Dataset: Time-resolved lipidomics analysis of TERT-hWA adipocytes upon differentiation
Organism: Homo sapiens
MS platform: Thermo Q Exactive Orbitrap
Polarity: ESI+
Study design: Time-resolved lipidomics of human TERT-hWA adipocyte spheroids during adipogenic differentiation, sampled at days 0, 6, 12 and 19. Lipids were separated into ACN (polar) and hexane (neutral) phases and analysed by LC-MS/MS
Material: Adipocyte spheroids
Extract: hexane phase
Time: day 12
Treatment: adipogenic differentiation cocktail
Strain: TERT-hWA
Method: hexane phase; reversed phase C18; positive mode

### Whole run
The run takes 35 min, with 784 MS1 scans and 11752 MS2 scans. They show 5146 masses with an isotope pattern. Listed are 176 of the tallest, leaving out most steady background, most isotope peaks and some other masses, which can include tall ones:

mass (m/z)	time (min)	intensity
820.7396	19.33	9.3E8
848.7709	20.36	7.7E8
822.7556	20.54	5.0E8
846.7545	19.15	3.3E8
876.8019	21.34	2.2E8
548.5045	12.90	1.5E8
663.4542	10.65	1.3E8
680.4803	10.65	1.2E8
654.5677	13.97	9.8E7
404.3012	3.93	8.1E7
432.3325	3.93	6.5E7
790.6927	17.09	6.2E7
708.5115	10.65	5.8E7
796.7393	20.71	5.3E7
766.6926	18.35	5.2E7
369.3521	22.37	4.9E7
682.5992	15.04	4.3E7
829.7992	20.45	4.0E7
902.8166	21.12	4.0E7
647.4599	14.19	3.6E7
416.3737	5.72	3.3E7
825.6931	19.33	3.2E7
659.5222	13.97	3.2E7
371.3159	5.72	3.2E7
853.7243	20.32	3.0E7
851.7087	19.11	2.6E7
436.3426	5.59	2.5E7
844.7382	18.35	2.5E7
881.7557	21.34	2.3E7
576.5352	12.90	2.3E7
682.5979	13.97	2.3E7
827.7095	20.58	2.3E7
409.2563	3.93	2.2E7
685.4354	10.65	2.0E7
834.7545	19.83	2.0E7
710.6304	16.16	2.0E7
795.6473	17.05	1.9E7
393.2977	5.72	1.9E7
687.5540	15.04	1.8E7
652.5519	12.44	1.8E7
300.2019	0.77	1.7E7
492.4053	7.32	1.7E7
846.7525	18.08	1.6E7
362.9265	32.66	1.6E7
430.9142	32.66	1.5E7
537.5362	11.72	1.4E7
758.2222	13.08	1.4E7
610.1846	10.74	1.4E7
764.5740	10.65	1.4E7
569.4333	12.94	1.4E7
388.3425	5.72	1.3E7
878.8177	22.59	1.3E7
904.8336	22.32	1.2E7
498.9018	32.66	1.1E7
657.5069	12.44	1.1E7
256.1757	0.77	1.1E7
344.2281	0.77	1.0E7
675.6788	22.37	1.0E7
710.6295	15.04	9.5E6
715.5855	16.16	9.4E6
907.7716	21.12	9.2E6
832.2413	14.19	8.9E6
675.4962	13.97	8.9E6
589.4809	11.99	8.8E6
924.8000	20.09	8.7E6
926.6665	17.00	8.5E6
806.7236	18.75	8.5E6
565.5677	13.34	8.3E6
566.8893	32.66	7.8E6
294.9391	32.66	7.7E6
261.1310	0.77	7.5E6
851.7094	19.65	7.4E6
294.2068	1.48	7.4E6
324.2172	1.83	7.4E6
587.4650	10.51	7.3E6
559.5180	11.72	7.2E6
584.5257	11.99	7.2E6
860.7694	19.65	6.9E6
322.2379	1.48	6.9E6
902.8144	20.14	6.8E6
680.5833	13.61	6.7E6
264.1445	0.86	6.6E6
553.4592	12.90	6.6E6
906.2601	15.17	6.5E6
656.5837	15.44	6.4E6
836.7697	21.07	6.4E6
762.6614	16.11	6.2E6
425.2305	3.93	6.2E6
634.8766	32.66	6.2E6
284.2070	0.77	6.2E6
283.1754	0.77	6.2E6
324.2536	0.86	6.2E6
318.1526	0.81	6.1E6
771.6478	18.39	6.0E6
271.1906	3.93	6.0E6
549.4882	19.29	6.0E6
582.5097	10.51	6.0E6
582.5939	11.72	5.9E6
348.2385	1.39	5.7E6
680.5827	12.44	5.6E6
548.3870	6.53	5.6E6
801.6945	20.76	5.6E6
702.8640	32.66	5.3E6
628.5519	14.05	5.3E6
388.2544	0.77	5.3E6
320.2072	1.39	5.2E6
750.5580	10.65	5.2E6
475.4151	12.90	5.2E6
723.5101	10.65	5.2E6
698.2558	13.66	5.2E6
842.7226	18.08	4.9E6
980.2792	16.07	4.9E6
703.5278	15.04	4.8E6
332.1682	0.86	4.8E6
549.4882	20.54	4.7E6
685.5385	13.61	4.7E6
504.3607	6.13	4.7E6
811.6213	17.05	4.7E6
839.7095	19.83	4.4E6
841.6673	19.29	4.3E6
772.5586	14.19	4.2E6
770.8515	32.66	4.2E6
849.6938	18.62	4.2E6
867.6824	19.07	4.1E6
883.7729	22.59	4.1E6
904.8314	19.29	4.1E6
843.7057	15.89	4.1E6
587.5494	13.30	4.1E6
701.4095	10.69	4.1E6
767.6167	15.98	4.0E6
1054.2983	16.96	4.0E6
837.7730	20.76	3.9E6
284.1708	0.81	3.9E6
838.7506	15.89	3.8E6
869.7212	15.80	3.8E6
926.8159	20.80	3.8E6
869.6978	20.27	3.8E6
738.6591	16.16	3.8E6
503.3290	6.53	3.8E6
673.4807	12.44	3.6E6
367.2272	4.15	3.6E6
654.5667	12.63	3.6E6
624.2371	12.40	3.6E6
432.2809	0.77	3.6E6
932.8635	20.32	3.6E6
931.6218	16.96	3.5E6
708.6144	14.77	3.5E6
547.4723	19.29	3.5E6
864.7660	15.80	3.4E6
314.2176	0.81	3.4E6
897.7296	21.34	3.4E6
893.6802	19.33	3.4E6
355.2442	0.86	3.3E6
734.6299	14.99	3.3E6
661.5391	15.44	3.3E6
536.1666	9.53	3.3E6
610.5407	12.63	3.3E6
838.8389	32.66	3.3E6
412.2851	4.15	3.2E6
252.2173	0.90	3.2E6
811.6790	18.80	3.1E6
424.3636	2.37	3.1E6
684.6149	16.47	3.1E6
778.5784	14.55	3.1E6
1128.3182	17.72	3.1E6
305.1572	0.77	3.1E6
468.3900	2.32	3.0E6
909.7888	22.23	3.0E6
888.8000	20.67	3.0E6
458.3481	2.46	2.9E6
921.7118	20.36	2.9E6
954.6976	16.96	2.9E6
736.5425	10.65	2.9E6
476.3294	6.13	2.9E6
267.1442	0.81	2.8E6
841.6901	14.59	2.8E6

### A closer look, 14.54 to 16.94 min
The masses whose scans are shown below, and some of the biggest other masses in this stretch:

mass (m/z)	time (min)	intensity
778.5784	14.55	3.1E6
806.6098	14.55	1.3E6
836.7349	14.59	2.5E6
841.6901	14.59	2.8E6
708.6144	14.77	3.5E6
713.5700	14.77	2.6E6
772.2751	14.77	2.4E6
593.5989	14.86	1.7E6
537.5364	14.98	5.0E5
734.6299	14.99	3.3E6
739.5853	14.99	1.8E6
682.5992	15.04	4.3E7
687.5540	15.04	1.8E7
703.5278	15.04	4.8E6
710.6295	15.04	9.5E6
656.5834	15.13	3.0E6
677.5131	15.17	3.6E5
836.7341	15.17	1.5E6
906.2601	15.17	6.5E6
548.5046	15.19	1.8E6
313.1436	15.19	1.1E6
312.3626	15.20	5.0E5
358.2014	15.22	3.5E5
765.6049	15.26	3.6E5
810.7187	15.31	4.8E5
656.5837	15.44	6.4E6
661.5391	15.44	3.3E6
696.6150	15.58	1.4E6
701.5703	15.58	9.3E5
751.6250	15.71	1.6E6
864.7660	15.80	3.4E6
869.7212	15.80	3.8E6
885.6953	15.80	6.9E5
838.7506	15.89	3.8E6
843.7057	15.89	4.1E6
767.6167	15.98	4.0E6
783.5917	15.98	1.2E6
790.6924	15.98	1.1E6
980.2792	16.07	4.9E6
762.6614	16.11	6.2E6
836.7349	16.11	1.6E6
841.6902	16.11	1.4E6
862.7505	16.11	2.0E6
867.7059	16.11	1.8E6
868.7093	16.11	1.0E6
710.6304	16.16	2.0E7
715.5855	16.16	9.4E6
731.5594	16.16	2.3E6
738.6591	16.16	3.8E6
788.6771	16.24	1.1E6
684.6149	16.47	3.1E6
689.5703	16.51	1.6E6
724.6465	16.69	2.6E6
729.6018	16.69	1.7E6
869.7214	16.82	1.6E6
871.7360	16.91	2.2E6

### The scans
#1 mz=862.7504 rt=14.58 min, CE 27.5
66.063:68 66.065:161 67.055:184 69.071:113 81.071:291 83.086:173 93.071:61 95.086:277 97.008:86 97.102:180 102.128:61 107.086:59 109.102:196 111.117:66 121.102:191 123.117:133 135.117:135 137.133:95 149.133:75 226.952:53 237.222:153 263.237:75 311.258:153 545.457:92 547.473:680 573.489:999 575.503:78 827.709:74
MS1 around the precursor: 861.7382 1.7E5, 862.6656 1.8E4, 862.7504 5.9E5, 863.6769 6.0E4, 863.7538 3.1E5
Tentative composition C53H100NO7+.
Peak formulas, by exact mass: 573.489 = C37H65O4+; 547.473 = C35H63O4+; 545.457 = C35H61O4+; 263.237 = C18H31O+; 237.222 = C16H29O+; 149.133 = C11H17+; 137.133 = C10H17+; 135.117 = C10H15+; 123.117 = C9H15+; 121.102 = C9H13+; 111.117 = C8H15+; 109.102 = C8H13+; 107.086 = C8H11+; 97.102 = C7H13+; 95.086 = C7H11+; 93.071 = C7H9+; 83.086 = C6H11+; 81.071 = C6H9+; 69.071 = C5H9+; 67.055 = C5H7+

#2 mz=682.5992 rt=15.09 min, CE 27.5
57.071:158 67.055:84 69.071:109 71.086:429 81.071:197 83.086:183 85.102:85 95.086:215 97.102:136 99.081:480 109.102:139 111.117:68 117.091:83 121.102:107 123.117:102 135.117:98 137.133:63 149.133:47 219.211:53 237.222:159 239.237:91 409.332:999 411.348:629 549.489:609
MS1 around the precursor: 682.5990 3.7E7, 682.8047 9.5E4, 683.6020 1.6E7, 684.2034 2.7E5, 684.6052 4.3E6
Level 3: TG 38:1 | C41H76O6 | [M+NH4]+.
Peak formulas, by exact mass: 549.489 = C35H65O4+; 411.348 = C25H47O4+; 409.332 = C25H45O4+; 239.237 = C16H31O+; 237.222 = C16H29O+; 219.211 = C16H27+; 149.133 = C11H17+; 137.133 = C10H17+; 135.117 = C10H15+; 123.117 = C9H15+; 121.102 = C9H13+; 117.091 = C6H13O2+; 111.117 = C8H15+; 109.102 = C8H13+; 99.081 = C6H11O+; 97.102 = C7H13+; 95.086 = C7H11+; 85.102 = C6H13+; 83.086 = C6H11+; 81.071 = C6H9+; 71.086 = C5H11+; 69.071 = C5H9+; 67.055 = C5H7+; 57.071 = C4H9+

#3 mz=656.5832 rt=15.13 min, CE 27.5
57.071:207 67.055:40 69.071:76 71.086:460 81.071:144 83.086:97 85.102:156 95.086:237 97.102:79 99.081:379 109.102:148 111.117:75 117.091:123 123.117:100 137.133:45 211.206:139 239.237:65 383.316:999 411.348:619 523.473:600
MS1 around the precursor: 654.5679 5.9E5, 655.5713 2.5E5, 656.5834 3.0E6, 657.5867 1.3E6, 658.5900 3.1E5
[M+NH4]+ of TG 36:0, C39H74O6 (rule-based lipid annotation). Sum composition; the individual chains are not resolved.
Peak formulas, by exact mass: 523.473 = C33H63O4+; 411.348 = C25H47O4+; 383.316 = C23H43O4+; 239.237 = C16H31O+; 211.206 = C14H27O+; 137.133 = C10H17+; 123.117 = C9H15+; 117.091 = C6H13O2+; 111.117 = C8H15+; 109.102 = C8H13+; 99.081 = C6H11O+; 97.102 = C7H13+; 95.086 = C7H11+; 85.102 = C6H13+; 83.086 = C6H11+; 81.071 = C6H9+; 71.086 = C5H11+; 69.071 = C5H9+; 67.055 = C5H7+; 57.071 = C4H9+

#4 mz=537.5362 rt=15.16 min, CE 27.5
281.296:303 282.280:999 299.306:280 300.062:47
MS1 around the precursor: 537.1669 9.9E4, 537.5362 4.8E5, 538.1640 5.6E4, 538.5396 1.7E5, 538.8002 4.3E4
Likely N-[2-(hexadecanoylamino)ethyl]hexadecanamide, CCCCCCCCCCCCCCCC(=O)NCCNC(=O)CCCCCCCCCCCCCCC or a close isomer (C34H68N2O2, [M+H]+).
Peak formulas, by exact mass: 299.306 = C18H39N2O+; 282.280 = C18H36NO+; 281.296 = C18H37N2+

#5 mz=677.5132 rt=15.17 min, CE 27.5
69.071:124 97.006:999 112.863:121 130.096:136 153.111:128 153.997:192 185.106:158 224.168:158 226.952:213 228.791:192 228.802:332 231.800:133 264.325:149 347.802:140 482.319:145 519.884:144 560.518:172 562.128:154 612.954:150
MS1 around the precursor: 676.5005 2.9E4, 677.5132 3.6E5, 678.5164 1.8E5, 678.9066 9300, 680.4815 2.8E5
Elutes with scan 3, and together they fit one molecule, C39H74O6, as [M+NH4]+ there and [M+K]+ here. That would make the ion C39H74KO6+.

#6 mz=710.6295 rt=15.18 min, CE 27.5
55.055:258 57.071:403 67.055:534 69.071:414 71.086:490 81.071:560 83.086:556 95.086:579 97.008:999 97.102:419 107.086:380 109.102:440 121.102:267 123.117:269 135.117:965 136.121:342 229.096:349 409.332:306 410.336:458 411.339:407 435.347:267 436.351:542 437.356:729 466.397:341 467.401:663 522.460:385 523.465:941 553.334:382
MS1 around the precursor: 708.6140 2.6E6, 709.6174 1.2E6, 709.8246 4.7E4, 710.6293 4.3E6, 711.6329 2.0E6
Tentative composition C43H84NO6+.

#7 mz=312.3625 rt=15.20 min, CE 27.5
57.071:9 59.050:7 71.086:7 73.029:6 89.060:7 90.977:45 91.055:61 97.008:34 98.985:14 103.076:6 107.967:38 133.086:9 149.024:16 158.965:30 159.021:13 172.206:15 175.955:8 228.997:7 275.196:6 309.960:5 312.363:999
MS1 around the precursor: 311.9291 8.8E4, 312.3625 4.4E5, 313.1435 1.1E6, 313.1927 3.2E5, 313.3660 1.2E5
Tentative composition C21H46N+. This spectrum alone may not be enough to confirm it.

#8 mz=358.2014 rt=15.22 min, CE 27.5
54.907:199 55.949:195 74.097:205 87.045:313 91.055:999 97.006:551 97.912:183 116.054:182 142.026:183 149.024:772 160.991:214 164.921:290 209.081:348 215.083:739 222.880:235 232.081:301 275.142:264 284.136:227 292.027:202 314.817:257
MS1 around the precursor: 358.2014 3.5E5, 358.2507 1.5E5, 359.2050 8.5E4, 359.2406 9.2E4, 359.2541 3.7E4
Tentative composition C21H28NO4+. This spectrum alone may not be enough to confirm it. Some main peaks are unassigned, so the spectrum may be mixed.

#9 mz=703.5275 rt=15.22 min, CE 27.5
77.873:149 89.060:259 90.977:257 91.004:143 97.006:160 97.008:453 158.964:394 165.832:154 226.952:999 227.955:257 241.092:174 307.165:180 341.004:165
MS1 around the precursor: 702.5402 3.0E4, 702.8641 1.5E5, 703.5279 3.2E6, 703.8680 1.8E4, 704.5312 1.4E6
Appears at about the same time as scan 2, and together they fit one molecule, C41H76O6, as [M+NH4]+ there and [M+K]+ here. So this ion is probably C41H76KO6+.

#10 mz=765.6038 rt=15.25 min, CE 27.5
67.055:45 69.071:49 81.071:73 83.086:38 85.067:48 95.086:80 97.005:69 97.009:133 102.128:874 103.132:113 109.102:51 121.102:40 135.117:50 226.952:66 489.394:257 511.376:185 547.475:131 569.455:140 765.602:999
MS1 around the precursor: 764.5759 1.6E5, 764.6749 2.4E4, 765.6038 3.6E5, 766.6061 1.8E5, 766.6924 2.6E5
Tentative composition C47H82NaO6+. Another ion of the same compound would help confirm this.

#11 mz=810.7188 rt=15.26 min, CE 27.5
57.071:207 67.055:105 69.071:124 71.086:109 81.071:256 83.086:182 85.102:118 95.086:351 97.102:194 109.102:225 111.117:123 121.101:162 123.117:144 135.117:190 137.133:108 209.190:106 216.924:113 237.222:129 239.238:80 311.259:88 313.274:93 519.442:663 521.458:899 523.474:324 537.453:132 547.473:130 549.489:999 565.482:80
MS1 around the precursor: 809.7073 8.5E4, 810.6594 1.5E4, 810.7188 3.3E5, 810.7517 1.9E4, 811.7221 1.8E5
Tentative composition C49H96NO7+. Class: Glycerolipids.
Peak formulas, by exact mass: 549.489 = C35H65O4+; 537.453 = C33H61O5+; 523.474 = C33H63O4+; 521.458 = C33H61O4+; 311.259 = C19H35O3+; 239.238 = C16H31O+; 237.222 = C16H29O+; 209.190 = C14H25O+; 137.133 = C10H17+; 135.117 = C10H15+; 123.117 = C9H15+; 121.101 = C9H13+; 111.117 = C8H15+; 109.102 = C8H13+; 97.102 = C7H13+; 95.086 = C7H11+; 85.102 = C6H13+; 83.086 = C6H11+; 81.071 = C6H9+; 71.086 = C5H11+; 69.071 = C5H9+; 67.055 = C5H7+; 57.071 = C4H9+

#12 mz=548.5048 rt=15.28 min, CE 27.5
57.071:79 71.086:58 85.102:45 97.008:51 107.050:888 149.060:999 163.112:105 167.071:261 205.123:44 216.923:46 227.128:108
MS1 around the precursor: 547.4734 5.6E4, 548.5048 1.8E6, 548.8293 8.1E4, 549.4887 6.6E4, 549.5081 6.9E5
Likely Irganox 1076, CCCCCCCCCCCCCCCCCCOC(=O)CCc1cc(C(C)(C)C)c(O)c(C(C)(C)C)c1 or a close isomer (C35H62O3, [M+NH4]+). Class: Fatty Acyls.
Peak formulas, by exact mass: 205.123 = C13H17O2+; 167.071 = C9H11O3+; 163.112 = C11H15O+; 149.060 = C9H9O2+; 107.050 = C7H7O+; 85.102 = C6H13+; 71.086 = C5H11+; 57.071 = C4H9+

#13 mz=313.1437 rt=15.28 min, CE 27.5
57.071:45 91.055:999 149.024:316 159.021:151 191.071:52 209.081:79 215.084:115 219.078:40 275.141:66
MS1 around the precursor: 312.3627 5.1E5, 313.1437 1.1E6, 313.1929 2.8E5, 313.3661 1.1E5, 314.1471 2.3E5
Likely Benzyl butyl phthalate, CCCCOC(=O)c1ccccc1C(=O)OCc1ccccc1 or a close isomer (C19H20O4, [M+H]+).
Peak formulas, by exact mass: 209.081 = C11H13O4+; 191.071 = C11H11O3+; 149.024 = C8H5O3+; 91.055 = C7H7+; 57.071 = C4H9+

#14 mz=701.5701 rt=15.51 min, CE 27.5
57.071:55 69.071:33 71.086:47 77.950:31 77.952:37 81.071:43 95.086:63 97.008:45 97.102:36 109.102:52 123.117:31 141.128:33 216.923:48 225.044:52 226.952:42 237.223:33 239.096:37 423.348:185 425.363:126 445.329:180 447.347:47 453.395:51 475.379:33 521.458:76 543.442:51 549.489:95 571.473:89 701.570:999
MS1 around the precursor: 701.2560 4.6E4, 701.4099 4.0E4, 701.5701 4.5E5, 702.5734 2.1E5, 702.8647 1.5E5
C42H78NaO6+; most likely C42H78O6 as [M+Na]+. No structure assigned.
Peak formulas, by exact mass: 701.570 = C42H78NaO6+ (precursor); 571.473 = C35H64NaO4+; 543.442 = C33H60NaO4+; 453.395 = C28H53O4+; 447.347 = C26H48NaO4+; 445.329 = C26H46NaO4+; 237.223 = C16H29O+; 141.128 = C9H17O+; 123.117 = C9H15+; 109.102 = C8H13+; 97.102 = C7H13+; 95.086 = C7H11+; 81.071 = C6H9+; 71.086 = C5H11+; 69.071 = C5H9+; 57.071 = C4H9+

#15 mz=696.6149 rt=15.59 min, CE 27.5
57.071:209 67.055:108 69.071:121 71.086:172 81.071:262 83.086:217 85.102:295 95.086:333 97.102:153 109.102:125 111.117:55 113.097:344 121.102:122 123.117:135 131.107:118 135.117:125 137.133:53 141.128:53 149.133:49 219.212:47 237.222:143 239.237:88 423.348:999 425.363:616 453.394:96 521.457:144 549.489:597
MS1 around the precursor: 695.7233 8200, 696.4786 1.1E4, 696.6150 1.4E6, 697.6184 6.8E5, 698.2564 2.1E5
Elutes with scan 14, and the two masses fit one molecule, C42H78O6, as [M+Na]+ there and [M+NH4]+ here. [M+NH4]+ of TG 39:1, C42H78O6 (rule-based lipid annotation).
Peak formulas, by exact mass: 549.489 = C35H65O4+; 521.457 = C33H61O4+; 453.394 = C28H53O4+; 425.363 = C26H49O4+; 423.348 = C26H47O4+; 239.237 = C16H31O+; 237.222 = C16H29O+; 219.212 = C16H27+; 149.133 = C11H17+; 141.128 = C9H17O+; 137.133 = C10H17+; 135.117 = C10H15+; 131.107 = C7H15O2+; 123.117 = C9H15+; 121.102 = C9H13+; 113.097 = C7H13O+; 111.117 = C8H15+; 109.102 = C8H13+; 97.102 = C7H13+; 95.086 = C7H11+; 85.102 = C6H13+; 83.086 = C6H11+; 81.071 = C6H9+; 71.086 = C5H11+; 69.071 = C5H9+; 67.055 = C5H7+; 57.071 = C4H9+

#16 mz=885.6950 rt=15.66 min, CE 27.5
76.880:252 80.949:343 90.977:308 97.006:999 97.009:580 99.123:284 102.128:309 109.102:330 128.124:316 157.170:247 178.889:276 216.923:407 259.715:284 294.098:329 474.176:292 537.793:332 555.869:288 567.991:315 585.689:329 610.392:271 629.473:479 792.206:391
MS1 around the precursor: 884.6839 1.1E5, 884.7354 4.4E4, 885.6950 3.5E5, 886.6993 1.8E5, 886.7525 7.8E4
Composition C53H98KO7+; not identified further. Another ion of the same compound would help confirm this. Some main peaks are unassigned, so the spectrum may be mixed.

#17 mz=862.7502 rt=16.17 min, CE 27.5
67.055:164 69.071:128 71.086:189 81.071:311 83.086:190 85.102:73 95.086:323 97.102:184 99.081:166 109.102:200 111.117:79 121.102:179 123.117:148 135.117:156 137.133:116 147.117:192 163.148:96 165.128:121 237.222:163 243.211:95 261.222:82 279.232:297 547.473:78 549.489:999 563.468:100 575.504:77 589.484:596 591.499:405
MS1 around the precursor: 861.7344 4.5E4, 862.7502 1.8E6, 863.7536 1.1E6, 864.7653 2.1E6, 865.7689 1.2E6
Tentative composition C53H100NO7+.
Peak formulas, by exact mass: 591.499 = C37H67O5+; 589.484 = C37H65O5+; 575.504 = C37H67O4+; 563.468 = C35H63O5+; 549.489 = C35H65O4+; 547.473 = C35H63O4+; 279.232 = C18H31O2+; 261.222 = C18H29O+; 243.211 = C18H27+; 237.222 = C16H29O+; 165.128 = C11H17O+; 163.148 = C12H19+; 147.117 = C11H15+; 137.133 = C10H17+; 135.117 = C10H15+; 123.117 = C9H15+; 121.102 = C9H13+; 111.117 = C8H15+; 109.102 = C8H13+; 99.081 = C6H11O+; 97.102 = C7H13+; 95.086 = C7H11+; 85.102 = C6H13+; 83.086 = C6H11+; 81.071 = C6H9+; 71.086 = C5H11+; 69.071 = C5H9+; 67.055 = C5H7+

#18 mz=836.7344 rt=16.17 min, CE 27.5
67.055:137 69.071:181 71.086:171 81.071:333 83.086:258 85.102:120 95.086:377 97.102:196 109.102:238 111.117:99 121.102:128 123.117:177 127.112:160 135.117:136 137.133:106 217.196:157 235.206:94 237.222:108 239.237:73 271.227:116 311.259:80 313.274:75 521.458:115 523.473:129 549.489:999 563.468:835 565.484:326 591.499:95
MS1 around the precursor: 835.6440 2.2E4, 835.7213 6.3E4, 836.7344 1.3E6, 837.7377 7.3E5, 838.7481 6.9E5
Tentative composition C51H98NO7+.
Peak formulas, by exact mass: 591.499 = C37H67O5+; 565.484 = C35H65O5+; 563.468 = C35H63O5+; 549.489 = C35H65O4+; 523.473 = C33H63O4+; 521.458 = C33H61O4+; 313.274 = C19H37O3+; 311.259 = C19H35O3+; 239.237 = C16H31O+; 237.222 = C16H29O+; 235.206 = C16H27O+; 217.196 = C16H25+; 137.133 = C10H17+; 135.117 = C10H15+; 127.112 = C8H15O+; 123.117 = C9H15+; 121.102 = C9H13+; 111.117 = C8H15+; 109.102 = C8H13+; 97.102 = C7H13+; 95.086 = C7H11+; 85.102 = C6H13+; 83.086 = C6H11+; 81.071 = C6H9+; 71.086 = C5H11+; 69.071 = C5H9+; 67.055 = C5H7+

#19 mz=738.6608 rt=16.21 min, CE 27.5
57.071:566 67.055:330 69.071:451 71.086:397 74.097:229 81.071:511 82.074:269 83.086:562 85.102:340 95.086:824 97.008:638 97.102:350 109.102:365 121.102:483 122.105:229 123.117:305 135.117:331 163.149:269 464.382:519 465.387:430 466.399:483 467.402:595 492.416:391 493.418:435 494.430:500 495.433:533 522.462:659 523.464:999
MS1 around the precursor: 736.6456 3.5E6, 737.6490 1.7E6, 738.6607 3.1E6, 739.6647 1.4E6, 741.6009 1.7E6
Tentative composition C45H88NO6+.
Peak formulas, by exact mass: 163.149 = C12H19+; 135.117 = C10H15+; 123.117 = C9H15+; 121.102 = C9H13+; 109.102 = C8H13+; 97.102 = C7H13+; 95.086 = C7H11+; 85.102 = C6H13+; 83.086 = C6H11+; 81.071 = C6H9+; 71.086 = C5H11+; 69.071 = C5H9+; 67.055 = C5H7+; 57.071 = C4H9+

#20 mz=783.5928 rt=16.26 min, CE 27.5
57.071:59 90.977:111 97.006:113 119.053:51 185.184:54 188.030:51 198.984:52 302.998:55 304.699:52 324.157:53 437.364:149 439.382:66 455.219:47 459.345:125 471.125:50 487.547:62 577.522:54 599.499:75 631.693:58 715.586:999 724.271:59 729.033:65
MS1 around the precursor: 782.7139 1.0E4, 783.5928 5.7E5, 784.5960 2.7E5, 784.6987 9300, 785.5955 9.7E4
Composition C47H84KO6+; not identified further. Another ion of the same compound would help confirm this.

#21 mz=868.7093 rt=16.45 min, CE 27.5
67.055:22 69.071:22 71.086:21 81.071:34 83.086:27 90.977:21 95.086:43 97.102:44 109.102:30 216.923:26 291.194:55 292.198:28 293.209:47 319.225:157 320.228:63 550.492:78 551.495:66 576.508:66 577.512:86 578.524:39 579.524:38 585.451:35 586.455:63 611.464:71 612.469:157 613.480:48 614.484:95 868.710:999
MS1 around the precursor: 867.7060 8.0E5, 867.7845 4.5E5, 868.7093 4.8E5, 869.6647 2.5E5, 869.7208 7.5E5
Composition C53H96NaO7+; not identified further. The selected precursor is its M+1 isotope peak.

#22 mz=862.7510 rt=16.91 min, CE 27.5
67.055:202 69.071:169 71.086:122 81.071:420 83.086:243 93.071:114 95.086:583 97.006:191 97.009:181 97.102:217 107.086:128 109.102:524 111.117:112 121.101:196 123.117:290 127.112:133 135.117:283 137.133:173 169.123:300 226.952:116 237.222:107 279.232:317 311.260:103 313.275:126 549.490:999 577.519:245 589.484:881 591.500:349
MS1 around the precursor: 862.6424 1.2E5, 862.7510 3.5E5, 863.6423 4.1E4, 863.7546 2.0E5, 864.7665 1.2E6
Tentative composition C53H100NO7+.
Peak formulas, by exact mass: 591.500 = C37H67O5+; 589.484 = C37H65O5+; 549.490 = C35H65O4+; 313.275 = C19H37O3+; 311.260 = C19H35O3+; 237.222 = C16H29O+; 169.123 = C10H17O2+; 137.133 = C10H17+; 135.117 = C10H15+; 127.112 = C8H15O+; 123.117 = C9H15+; 121.101 = C9H13+; 111.117 = C8H15+; 109.102 = C8H13+; 107.086 = C8H11+; 97.102 = C7H13+; 95.086 = C7H11+; 93.071 = C7H9+; 83.086 = C6H11+; 81.071 = C6H9+; 71.086 = C5H11+; 69.071 = C5H9+; 67.055 = C5H7+

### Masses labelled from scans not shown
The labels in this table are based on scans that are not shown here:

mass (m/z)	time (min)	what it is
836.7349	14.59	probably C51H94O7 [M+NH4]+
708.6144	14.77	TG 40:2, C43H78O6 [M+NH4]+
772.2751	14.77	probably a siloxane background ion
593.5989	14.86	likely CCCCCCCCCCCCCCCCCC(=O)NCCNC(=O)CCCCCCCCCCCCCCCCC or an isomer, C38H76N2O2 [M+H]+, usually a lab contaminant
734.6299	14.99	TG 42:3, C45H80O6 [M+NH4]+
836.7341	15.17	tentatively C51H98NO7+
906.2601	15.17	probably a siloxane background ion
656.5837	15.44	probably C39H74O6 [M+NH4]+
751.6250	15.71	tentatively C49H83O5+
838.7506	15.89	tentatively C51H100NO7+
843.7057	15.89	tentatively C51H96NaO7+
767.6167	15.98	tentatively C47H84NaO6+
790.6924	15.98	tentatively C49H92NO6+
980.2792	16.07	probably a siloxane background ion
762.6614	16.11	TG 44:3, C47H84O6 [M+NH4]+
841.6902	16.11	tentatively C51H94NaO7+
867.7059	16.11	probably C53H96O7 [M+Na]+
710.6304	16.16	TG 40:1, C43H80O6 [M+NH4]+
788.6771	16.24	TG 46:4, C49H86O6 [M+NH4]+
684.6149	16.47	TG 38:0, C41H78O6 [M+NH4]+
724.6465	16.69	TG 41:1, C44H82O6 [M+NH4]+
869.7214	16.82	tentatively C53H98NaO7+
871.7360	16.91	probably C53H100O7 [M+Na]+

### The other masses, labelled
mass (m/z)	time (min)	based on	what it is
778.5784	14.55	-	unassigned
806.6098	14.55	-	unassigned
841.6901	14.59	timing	probably [M+Na]+ of the molecule that gives 836.7349 (C51H94O7)
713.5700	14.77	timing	probably [M+Na]+ of the molecule that gives 708.6144 (TG 40:2)
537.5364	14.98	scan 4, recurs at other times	likely N-[2-(hexadecanoylamino)ethyl]hexadecanamide or an isomer, C34H68N2O2 [M+H]+, usually a lab contaminant (perhaps background, or a peak's tail)
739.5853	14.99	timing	probably [M+Na]+ of the molecule that gives 734.6299 (TG 42:3)
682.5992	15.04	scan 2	TG 38:1, C41H76O6 [M+NH4]+
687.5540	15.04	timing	probably [M+Na]+ of the molecule that gives 682.5992 (TG 38:1)
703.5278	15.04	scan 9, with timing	probably [M+K]+ of the molecule that gives 682.5992 (TG 38:1)
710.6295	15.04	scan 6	tentatively C43H84NO6+
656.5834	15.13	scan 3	TG 36:0, C39H74O6 [M+NH4]+
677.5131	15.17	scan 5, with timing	probably [M+K]+ of the molecule that gives 656.5834 (TG 36:0)
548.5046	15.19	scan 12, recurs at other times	likely Irganox 1076 or an isomer, C35H62O3 [M+NH4]+, usually a lab contaminant (perhaps background, or a peak's tail)
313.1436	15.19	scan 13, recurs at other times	likely Benzyl butyl phthalate or an isomer, C19H20O4 [M+H]+, usually a lab contaminant (perhaps background, or a peak's tail)
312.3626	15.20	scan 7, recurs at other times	tentatively C21H46N+ (perhaps background, or a peak's tail)
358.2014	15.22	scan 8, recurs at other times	tentatively C21H28NO4+ (the spectrum may be mixed) (perhaps background, or a peak's tail)
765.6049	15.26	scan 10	tentatively C47H82NaO6+
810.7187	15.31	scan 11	tentatively C49H96NO7+
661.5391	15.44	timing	probably [M+Na]+ of the molecule that gives 656.5837 (C39H74O6)
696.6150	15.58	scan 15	TG 39:1, C42H78O6 [M+NH4]+
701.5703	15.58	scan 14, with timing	probably [M+Na]+ of the molecule that gives 696.6150 (TG 39:1)
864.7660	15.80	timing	probably [M+NH4]+ of the molecule that gives 885.6953 (C53H98O7)
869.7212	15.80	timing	probably [M+Na]+ of the molecule that gives 885.6953 (C53H98O7)
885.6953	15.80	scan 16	probably C53H98KO7+ (the spectrum may be mixed), which with 869.7212 and 864.7660 fits [M+K]+ of C53H98O7
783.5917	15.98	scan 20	probably C47H84KO6+
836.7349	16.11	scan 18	tentatively C51H98NO7+
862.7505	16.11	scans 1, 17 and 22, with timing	probably [M+NH4]+ of the molecule that gives 867.7059 (C53H96O7)
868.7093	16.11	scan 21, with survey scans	probably an isotope peak of 867.7059
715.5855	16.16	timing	probably [M+Na]+ of the molecule that gives 710.6304 (TG 40:1)
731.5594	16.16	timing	probably [M+K]+ of the molecule that gives 710.6304 (TG 40:1)
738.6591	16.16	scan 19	tentatively C45H88NO6+
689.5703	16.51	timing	probably [M+Na]+ of the molecule that gives 684.6149 (TG 38:0)
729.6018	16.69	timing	probably [M+Na]+ of the molecule that gives 724.6465 (TG 41:1)

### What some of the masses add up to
- At 14.59 min, 2 masses probably come from one molecule, C51H94O7: 836.7349 [M+NH4]+ and 841.6901 [M+Na]+.
- At 14.77 min, 2 masses probably come from one molecule, TG 40:2 (C43H78O6): 708.6144 [M+NH4]+ and 713.5700 [M+Na]+.
- At 14.99 min, 2 masses probably come from one molecule, TG 42:3 (C45H80O6): 734.6299 [M+NH4]+ and 739.5853 [M+Na]+.
- At 15.04 min, 3 masses probably come from one molecule, TG 38:1 (C41H76O6): 682.5992 [M+NH4]+, 687.5540 [M+Na]+ and 703.5278 [M+K]+.
- At 15.13 min, 2 masses probably come from one molecule, TG 36:0 (C39H74O6): 656.5834 [M+NH4]+ and 677.5131 [M+K]+.
- At 15.44 min, 2 masses probably come from one molecule, C39H74O6: 656.5837 [M+NH4]+ and 661.5391 [M+Na]+.
- At 15.58 min, 2 masses probably come from one molecule, TG 39:1 (C42H78O6): 696.6150 [M+NH4]+ and 701.5703 [M+Na]+.
- At 15.80 min, 3 masses probably come from one molecule, C53H98O7: 885.6953 [M+K]+, 869.7212 [M+Na]+ and 864.7660 [M+NH4]+.
- At 16.11 min, 2 masses probably come from one molecule, C53H96O7: 867.7059 [M+Na]+ and 862.7505 [M+NH4]+.
- At 16.16 min, 3 masses probably come from one molecule, TG 40:1 (C43H80O6): 710.6304 [M+NH4]+, 715.5855 [M+Na]+ and 731.5594 [M+K]+.
- At 16.47 min, 2 masses probably come from one molecule, TG 38:0 (C41H78O6): 684.6149 [M+NH4]+ and 689.5703 [M+Na]+.
- At 16.69 min, 2 masses probably come from one molecule, TG 41:1 (C44H82O6): 724.6465 [M+NH4]+ and 729.6018 [M+Na]+.